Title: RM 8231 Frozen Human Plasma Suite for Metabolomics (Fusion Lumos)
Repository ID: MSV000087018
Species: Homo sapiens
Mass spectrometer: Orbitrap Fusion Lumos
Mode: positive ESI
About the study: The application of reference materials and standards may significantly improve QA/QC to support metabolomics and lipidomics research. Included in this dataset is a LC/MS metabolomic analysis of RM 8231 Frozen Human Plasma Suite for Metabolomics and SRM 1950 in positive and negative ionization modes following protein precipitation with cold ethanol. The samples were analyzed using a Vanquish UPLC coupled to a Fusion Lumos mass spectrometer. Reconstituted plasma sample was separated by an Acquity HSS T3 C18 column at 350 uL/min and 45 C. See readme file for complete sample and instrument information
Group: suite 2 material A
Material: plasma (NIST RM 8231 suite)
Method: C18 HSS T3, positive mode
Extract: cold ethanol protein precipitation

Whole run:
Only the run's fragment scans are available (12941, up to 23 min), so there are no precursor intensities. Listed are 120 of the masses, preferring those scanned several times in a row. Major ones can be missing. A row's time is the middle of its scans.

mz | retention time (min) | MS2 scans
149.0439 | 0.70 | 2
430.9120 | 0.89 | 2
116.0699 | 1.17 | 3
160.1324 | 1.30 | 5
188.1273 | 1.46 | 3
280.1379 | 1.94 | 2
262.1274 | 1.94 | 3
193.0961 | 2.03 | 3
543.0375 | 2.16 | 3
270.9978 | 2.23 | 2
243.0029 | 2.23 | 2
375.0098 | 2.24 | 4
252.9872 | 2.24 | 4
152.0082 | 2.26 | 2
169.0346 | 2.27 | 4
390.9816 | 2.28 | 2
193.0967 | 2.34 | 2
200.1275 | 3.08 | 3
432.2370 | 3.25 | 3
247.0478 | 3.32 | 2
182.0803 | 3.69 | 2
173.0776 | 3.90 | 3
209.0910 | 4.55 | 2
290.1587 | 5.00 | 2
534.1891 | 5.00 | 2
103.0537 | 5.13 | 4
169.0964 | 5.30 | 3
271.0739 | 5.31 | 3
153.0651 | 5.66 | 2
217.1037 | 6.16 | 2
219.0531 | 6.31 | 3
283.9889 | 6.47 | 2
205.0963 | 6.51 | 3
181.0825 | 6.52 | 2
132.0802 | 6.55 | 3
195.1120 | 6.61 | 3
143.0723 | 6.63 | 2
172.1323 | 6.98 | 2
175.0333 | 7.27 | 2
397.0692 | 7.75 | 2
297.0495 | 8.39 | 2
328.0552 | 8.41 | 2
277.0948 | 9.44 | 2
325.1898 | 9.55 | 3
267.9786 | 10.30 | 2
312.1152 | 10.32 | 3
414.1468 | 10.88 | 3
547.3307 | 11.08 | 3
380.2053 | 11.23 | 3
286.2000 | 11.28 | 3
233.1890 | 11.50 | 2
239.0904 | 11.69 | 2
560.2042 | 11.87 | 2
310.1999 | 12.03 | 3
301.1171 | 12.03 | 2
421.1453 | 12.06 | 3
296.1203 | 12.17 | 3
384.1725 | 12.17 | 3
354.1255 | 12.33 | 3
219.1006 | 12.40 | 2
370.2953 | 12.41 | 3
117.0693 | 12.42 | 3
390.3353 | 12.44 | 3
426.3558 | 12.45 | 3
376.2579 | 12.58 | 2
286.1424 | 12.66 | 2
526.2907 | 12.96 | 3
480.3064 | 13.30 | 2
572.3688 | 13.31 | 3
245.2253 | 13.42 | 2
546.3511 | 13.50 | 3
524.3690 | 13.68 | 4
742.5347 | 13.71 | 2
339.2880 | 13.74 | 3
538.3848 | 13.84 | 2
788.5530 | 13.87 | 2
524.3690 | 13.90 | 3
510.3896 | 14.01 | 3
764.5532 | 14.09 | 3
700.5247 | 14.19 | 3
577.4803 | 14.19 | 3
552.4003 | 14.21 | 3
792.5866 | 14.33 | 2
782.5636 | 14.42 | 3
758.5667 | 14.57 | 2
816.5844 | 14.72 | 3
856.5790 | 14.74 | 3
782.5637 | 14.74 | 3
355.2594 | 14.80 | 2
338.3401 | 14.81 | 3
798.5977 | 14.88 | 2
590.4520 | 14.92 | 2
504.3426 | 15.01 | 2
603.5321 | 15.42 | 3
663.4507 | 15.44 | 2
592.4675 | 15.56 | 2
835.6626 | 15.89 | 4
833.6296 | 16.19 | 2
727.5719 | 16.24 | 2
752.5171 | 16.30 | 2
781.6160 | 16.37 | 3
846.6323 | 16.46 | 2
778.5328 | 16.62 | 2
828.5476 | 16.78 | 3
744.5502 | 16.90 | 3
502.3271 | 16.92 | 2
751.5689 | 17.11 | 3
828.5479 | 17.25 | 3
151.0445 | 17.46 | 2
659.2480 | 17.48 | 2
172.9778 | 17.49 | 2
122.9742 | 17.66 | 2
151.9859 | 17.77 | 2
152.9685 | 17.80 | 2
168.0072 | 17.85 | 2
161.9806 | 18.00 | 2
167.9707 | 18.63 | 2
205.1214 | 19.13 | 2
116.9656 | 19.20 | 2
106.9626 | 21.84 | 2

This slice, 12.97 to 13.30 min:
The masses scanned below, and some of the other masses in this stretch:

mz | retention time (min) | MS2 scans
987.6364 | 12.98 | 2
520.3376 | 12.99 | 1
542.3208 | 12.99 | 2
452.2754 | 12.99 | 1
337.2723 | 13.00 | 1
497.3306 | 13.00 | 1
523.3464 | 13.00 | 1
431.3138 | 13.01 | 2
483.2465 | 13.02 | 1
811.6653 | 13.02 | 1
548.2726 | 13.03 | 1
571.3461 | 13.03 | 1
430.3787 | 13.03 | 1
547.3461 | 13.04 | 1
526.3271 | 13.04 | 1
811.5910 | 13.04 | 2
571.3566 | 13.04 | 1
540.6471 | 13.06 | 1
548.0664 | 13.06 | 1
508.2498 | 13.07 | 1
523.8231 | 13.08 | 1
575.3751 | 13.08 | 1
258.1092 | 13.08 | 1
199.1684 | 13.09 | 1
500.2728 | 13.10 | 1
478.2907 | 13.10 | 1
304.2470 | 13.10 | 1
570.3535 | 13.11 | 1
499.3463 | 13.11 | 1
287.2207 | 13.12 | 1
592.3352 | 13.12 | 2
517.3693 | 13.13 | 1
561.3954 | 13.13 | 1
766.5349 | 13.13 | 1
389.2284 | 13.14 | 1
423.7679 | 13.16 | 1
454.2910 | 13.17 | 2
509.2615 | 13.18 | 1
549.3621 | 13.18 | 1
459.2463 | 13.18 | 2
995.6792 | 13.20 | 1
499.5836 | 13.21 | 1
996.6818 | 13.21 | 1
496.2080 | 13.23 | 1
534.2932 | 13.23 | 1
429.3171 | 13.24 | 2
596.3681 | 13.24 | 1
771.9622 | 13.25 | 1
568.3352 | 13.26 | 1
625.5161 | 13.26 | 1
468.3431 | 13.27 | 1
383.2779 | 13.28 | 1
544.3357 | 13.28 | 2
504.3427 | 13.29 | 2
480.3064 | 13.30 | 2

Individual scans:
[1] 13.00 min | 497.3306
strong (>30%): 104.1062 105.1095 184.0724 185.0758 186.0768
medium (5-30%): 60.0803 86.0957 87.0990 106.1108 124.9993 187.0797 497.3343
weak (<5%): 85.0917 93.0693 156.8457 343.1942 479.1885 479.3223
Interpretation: Small ions: 104.1062 C5H14NO+, 86.0957 C5H12N+, 60.0803 C3H10N+. Formula candidates: C25H45N4O6+, score 0.09. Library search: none.

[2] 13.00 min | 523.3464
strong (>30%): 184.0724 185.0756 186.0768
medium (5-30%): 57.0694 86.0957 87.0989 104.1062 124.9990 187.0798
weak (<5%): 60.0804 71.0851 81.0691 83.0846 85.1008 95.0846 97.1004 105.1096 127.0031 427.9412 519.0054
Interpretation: Small ions: 104.1062 C5H14NO+, 86.0957 C5H12N+, 57.0694 C4H9+. No formula scored well. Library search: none.

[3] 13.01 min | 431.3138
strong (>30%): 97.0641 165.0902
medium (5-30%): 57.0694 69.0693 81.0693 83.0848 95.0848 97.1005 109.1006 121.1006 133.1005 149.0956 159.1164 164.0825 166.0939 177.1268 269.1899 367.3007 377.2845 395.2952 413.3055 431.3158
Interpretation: [M+H]+ of C27H42O4, probably CC(CCCC(C)C1CCC2C3C(O)CC4=CC(=O)CCC4(C)C3CCC12C)C(=O)O. A better scan would help confirm this. (p = 0.89).
Peak formulas, by exact mass: 57.0694 C4H9+ | 69.0693 C5H9+ | 81.0693 C6H9+ | 83.0848 C6H11+ | 95.0848 C7H11+ | 97.0641 C6H9O+ | 97.1005 C7H13+ | 109.1006 C8H13+ | 121.1006 C9H13+ | 133.1005 C10H13+ | 149.0956 C10H13O+ | 159.1164 C12H15+ | 164.0825 C10H12O2+• | 165.0902 C10H13O2+ | 177.1268 C12H17O+ | 431.3158 precursor
Candidates for C27H42O4 [M+H]+, with the chance of each: CC(CCCC(C)C1CCC2C3C(O)CC4=CC(=O)CCC4(C)C3CCC12C)C(=O)O, p=0.89 | not listed, p=0.11

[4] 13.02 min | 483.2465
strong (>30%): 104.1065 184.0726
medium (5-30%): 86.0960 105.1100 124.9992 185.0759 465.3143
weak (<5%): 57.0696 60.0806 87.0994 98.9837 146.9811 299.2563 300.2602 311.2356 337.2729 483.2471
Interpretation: Small ions: 104.1065 C5H14NO+, 86.0960 C5H12N+. No formula scored well. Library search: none.

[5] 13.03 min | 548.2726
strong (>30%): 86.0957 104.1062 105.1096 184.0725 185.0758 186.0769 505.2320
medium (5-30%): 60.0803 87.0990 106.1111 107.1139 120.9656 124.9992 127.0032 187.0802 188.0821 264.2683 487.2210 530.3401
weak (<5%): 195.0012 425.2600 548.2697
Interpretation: Tentatively the lipid LPE 22:6 (C27H44NO7P, [M+Na]+). A better scan would help confirm this. (p = 0.54).
Peak formulas, by exact mass: 60.0803 C3H10N+ | 86.0957 C5H12N+ | 104.1062 C5H14NO+ | 548.2697 precursor

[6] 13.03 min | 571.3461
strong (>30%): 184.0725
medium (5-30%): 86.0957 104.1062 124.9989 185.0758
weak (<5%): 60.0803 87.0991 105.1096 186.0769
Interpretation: Best ion formula, uncertain: C27H53N2NaO7P+. This ion alone may not settle the call. (p = 0.66).
Peak formulas, by exact mass: 86.0957 C5H12N+ | 104.1062 C5H14NO+

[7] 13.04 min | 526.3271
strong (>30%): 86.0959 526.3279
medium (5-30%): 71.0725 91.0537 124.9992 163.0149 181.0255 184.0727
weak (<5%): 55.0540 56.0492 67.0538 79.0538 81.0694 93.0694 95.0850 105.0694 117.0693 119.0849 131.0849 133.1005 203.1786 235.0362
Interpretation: Tentatively the lipid LPC 20:4 (C28H50NO7P, [M+H-H2O]+). This ion alone may not settle the call. (p = 0.53).
Peak formulas, by exact mass: 86.0959 C5H12N+ | 91.0537 C7H7+ | 119.0849 C9H11+ | 124.9992 C2H6O4P+ | 163.0149 C5H8O4P+ | 181.0255 C5H10O5P+ | 184.0727 C5H15NO4P+ | 526.3279 precursor

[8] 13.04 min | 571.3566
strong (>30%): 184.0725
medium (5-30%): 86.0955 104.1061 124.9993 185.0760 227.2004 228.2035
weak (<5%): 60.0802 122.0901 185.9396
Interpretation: [M+H]+ of LPC 22:5, C30H52NO7P. What was isolated is the M+1 isotope of that ion. (p = 0.90)

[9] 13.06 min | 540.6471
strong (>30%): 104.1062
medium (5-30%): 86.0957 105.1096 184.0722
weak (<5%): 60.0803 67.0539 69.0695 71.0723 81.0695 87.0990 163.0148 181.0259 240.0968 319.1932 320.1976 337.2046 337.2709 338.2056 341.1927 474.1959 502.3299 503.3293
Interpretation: Small ions: 104.1062 C5H14NO+, 86.0957 C5H12N+. No formula scored well. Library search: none.

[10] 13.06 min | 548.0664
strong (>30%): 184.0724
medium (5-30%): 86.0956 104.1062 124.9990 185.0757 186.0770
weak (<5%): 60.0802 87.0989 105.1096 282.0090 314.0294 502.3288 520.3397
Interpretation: Small ions: 104.1062 C5H14NO+, 86.0956 C5H12N+. Formula candidates: C15H24N3O15P2+, score 0.32. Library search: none.

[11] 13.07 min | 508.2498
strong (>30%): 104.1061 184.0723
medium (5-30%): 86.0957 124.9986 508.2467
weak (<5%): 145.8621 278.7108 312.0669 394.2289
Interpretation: Small ions: 104.1061 C5H14NO+, 86.0957 C5H12N+. Formula candidates: C24H39NNaO9+, score 0.46. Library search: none.

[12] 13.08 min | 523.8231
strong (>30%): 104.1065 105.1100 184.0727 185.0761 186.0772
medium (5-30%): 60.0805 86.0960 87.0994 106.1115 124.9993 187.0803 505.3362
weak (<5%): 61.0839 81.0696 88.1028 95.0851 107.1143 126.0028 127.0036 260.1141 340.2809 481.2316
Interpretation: Small ions: 104.1065 C5H14NO+, 86.0960 C5H12N+, 60.0805 C3H10N+. No formula scored well. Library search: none.

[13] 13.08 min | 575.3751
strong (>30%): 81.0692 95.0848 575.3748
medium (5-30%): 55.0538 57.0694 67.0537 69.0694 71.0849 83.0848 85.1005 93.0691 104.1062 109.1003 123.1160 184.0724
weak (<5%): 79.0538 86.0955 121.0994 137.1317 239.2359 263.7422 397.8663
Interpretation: Small ions: 137.1317 C10H17+, 123.1160 C9H15+, 109.1003 C8H13+, 104.1062 C5H14NO+, 95.0848 C7H11+, 93.0691 C7H9+, 86.0955 C5H12N+, 85.1005 C6H13+, 83.0848 C6H11+, 81.0692 C6H9+, 79.0538 C6H7+, 71.0849 C5H11+, 69.0694 C5H9+, 67.0537 C5H7+, 57.0694 C4H9+, 55.0538 C4H7+. No formula scored well. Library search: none.

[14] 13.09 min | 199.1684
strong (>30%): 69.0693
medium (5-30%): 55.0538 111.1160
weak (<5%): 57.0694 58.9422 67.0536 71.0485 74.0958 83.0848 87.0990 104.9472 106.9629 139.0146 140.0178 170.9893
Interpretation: Likely formula C12H22O2 ([M+H]+, ion C12H23O2+). (p = 0.87).
Peak formulas, by exact mass: 55.0538 C4H7+ | 69.0693 C5H9+ | 83.0848 C6H11+ | 111.1160 C8H15+ loss of C4H8O2

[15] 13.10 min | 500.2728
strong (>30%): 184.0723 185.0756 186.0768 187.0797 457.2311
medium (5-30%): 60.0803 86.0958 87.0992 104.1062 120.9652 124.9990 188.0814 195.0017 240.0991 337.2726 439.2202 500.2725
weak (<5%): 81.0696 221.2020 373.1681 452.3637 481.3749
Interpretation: The ion is C23H44NNaO7P+. (p = 0.91). Likely class: Glycerophospholipids.
Peak formulas, by exact mass: 60.0803 C3H10N+ | 86.0958 C5H12N+ | 104.1062 C5H14NO+ | 195.0017 C3H9NaO6P+ | 240.0991 C15H14NO2+ | 439.2202 C21H37NaO6P+ loss of C2H7NO | 500.2725 precursor

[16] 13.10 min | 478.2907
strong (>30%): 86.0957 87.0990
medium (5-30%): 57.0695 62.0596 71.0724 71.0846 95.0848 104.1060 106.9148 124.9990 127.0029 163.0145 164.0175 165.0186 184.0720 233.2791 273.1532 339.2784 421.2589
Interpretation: Best ion formula, uncertain: C23H45NO7P+. (p = 0.74). Likely class: Glycerophospholipids.
Peak formulas, by exact mass: 57.0695 C4H9+ | 62.0596 C2H8NO+ | 71.0846 C5H11+ | 86.0957 C5H12N+ | 95.0848 C7H11+ | 104.1060 C5H14NO+ | 124.9990 C2H6O4P+ | 163.0145 C5H8O4P+ | 184.0720 C5H15NO4P+

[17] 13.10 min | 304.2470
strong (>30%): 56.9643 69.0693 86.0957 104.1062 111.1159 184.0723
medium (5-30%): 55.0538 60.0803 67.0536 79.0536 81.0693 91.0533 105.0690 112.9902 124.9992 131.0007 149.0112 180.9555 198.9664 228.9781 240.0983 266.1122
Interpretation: Small ions: 111.1159 C8H15+, 104.1062 C5H14NO+, 91.0533 C7H7+, 86.0957 C5H12N+, 81.0693 C6H9+, 79.0536 C6H7+, 69.0693 C5H9+, 67.0536 C5H7+, 60.0803 C3H10N+, 55.0538 C4H7+. No formula scored well. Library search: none.

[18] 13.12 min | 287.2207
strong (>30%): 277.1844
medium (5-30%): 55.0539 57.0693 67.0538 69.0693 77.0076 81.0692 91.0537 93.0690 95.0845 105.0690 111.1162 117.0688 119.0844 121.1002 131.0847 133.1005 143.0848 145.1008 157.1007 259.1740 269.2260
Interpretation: Best ion formula, uncertain: C16H31O4+. Some main peaks are unassigned, so the spectrum may be mixed.

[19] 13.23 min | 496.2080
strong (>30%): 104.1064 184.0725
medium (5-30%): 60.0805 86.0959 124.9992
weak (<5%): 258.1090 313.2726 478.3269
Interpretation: Small ions: 104.1064 C5H14NO+, 86.0959 C5H12N+, 60.0805 C3H10N+. Formula candidates: C24H35NO8P+, score 0.22. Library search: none.

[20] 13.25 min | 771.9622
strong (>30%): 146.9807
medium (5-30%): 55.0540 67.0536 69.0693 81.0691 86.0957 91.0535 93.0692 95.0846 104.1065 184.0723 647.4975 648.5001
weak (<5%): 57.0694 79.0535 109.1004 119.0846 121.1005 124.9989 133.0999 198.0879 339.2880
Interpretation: Small ions: 104.1065 C5H14NO+, 95.0846 C7H11+, 93.0692 C7H9+, 91.0535 C7H7+, 86.0957 C5H12N+, 81.0691 C6H9+, 69.0693 C5H9+, 67.0536 C5H7+, 55.0540 C4H7+. No formula scored well. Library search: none.

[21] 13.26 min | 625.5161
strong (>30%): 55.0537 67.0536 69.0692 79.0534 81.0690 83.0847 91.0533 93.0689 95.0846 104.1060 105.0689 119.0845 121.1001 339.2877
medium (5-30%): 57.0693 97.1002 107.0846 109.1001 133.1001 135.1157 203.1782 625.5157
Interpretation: The ion is C41H69O4+. (p = 0.99).
Peak formulas, by exact mass: 55.0537 C4H7+ | 57.0693 C4H9+ | 67.0536 C5H7+ | 69.0692 C5H9+ | 79.0534 C6H7+ | 81.0690 C6H9+ | 83.0847 C6H11+ | 91.0533 C7H7+ | 93.0689 C7H9+ | 95.0846 C7H11+ | 97.1002 C7H13+ | 105.0689 C8H9+ | 107.0846 C8H11+ | 109.1001 C8H13+ | 119.0845 C9H11+ | 121.1001 C9H13+ | 133.1001 C10H13+ | 135.1157 C10H15+ | 203.1782 C15H23+ | 339.2877 C21H39O3+ | 625.5157 precursor

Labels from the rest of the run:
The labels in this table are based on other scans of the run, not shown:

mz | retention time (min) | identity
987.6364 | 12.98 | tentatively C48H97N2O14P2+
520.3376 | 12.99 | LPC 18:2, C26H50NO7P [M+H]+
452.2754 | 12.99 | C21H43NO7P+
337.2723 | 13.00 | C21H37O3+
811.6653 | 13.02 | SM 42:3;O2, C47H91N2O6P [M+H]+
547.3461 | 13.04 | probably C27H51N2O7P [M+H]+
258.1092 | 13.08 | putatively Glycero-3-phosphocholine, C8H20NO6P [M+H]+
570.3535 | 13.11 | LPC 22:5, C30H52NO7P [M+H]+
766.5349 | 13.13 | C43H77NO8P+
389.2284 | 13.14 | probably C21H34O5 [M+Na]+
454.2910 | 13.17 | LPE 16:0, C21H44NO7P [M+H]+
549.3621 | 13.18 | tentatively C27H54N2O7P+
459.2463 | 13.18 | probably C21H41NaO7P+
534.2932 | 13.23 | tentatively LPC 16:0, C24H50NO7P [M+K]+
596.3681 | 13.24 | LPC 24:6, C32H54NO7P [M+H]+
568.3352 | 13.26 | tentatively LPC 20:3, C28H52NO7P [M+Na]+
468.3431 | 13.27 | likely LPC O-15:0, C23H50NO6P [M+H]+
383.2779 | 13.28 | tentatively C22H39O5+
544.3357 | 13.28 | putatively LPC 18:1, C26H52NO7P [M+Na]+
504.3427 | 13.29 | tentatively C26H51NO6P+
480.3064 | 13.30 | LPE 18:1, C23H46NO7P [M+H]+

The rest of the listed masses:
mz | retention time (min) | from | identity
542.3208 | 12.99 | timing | probably [M+Na]+ of the molecule that gives 520.3376 (LPC 18:2)
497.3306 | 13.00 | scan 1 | unlabelled
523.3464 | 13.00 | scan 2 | unlabelled
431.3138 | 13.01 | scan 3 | likely CC(CCCC(C)C1CCC2C3C(O)CC4=CC(=O)CCC4(C)C3CCC12C)C(=O)O, C27H42O4 [M+H]+
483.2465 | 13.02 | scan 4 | unlabelled
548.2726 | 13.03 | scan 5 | tentatively LPE 22:6, C27H44NO7P [M+Na]+
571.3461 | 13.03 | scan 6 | tentatively C27H53N2NaO7P+
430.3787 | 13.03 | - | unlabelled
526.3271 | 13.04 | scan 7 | tentatively LPC 20:4, C28H50NO7P [M+H-H2O]+
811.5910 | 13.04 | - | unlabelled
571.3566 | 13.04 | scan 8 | perhaps an isotope peak of C30H53NO7P+
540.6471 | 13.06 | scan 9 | unlabelled
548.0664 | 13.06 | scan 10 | unlabelled
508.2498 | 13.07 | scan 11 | unlabelled
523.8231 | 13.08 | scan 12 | unlabelled
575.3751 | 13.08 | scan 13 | unlabelled
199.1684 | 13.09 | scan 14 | probably C12H22O2 [M+H]+
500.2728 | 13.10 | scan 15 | C23H44NNaO7P+
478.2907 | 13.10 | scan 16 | tentatively C23H45NO7P+
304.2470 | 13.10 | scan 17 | unlabelled
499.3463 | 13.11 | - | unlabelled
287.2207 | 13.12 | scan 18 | tentatively C16H31O4+ (the spectrum may be mixed)
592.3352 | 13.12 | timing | probably [M+Na]+ of the molecule that gives 570.3535 (LPC 22:5)
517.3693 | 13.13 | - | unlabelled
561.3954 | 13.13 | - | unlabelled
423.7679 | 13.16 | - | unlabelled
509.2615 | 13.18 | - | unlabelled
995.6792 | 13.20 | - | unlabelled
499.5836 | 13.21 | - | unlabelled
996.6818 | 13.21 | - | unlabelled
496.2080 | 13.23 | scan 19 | unlabelled
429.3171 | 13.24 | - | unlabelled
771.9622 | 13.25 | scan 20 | unlabelled
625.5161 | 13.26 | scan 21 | C41H69O4+

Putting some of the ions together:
- At 12.99 min, 2 masses probably come from one molecule, LPC 18:2 (C26H50NO7P): 520.3376 [M+H]+ and 542.3208 [M+Na]+.
- At 13.11 min, 2 masses probably come from one molecule, LPC 22:5 (C30H52NO7P): 570.3535 [M+H]+ and 592.3352 [M+Na]+.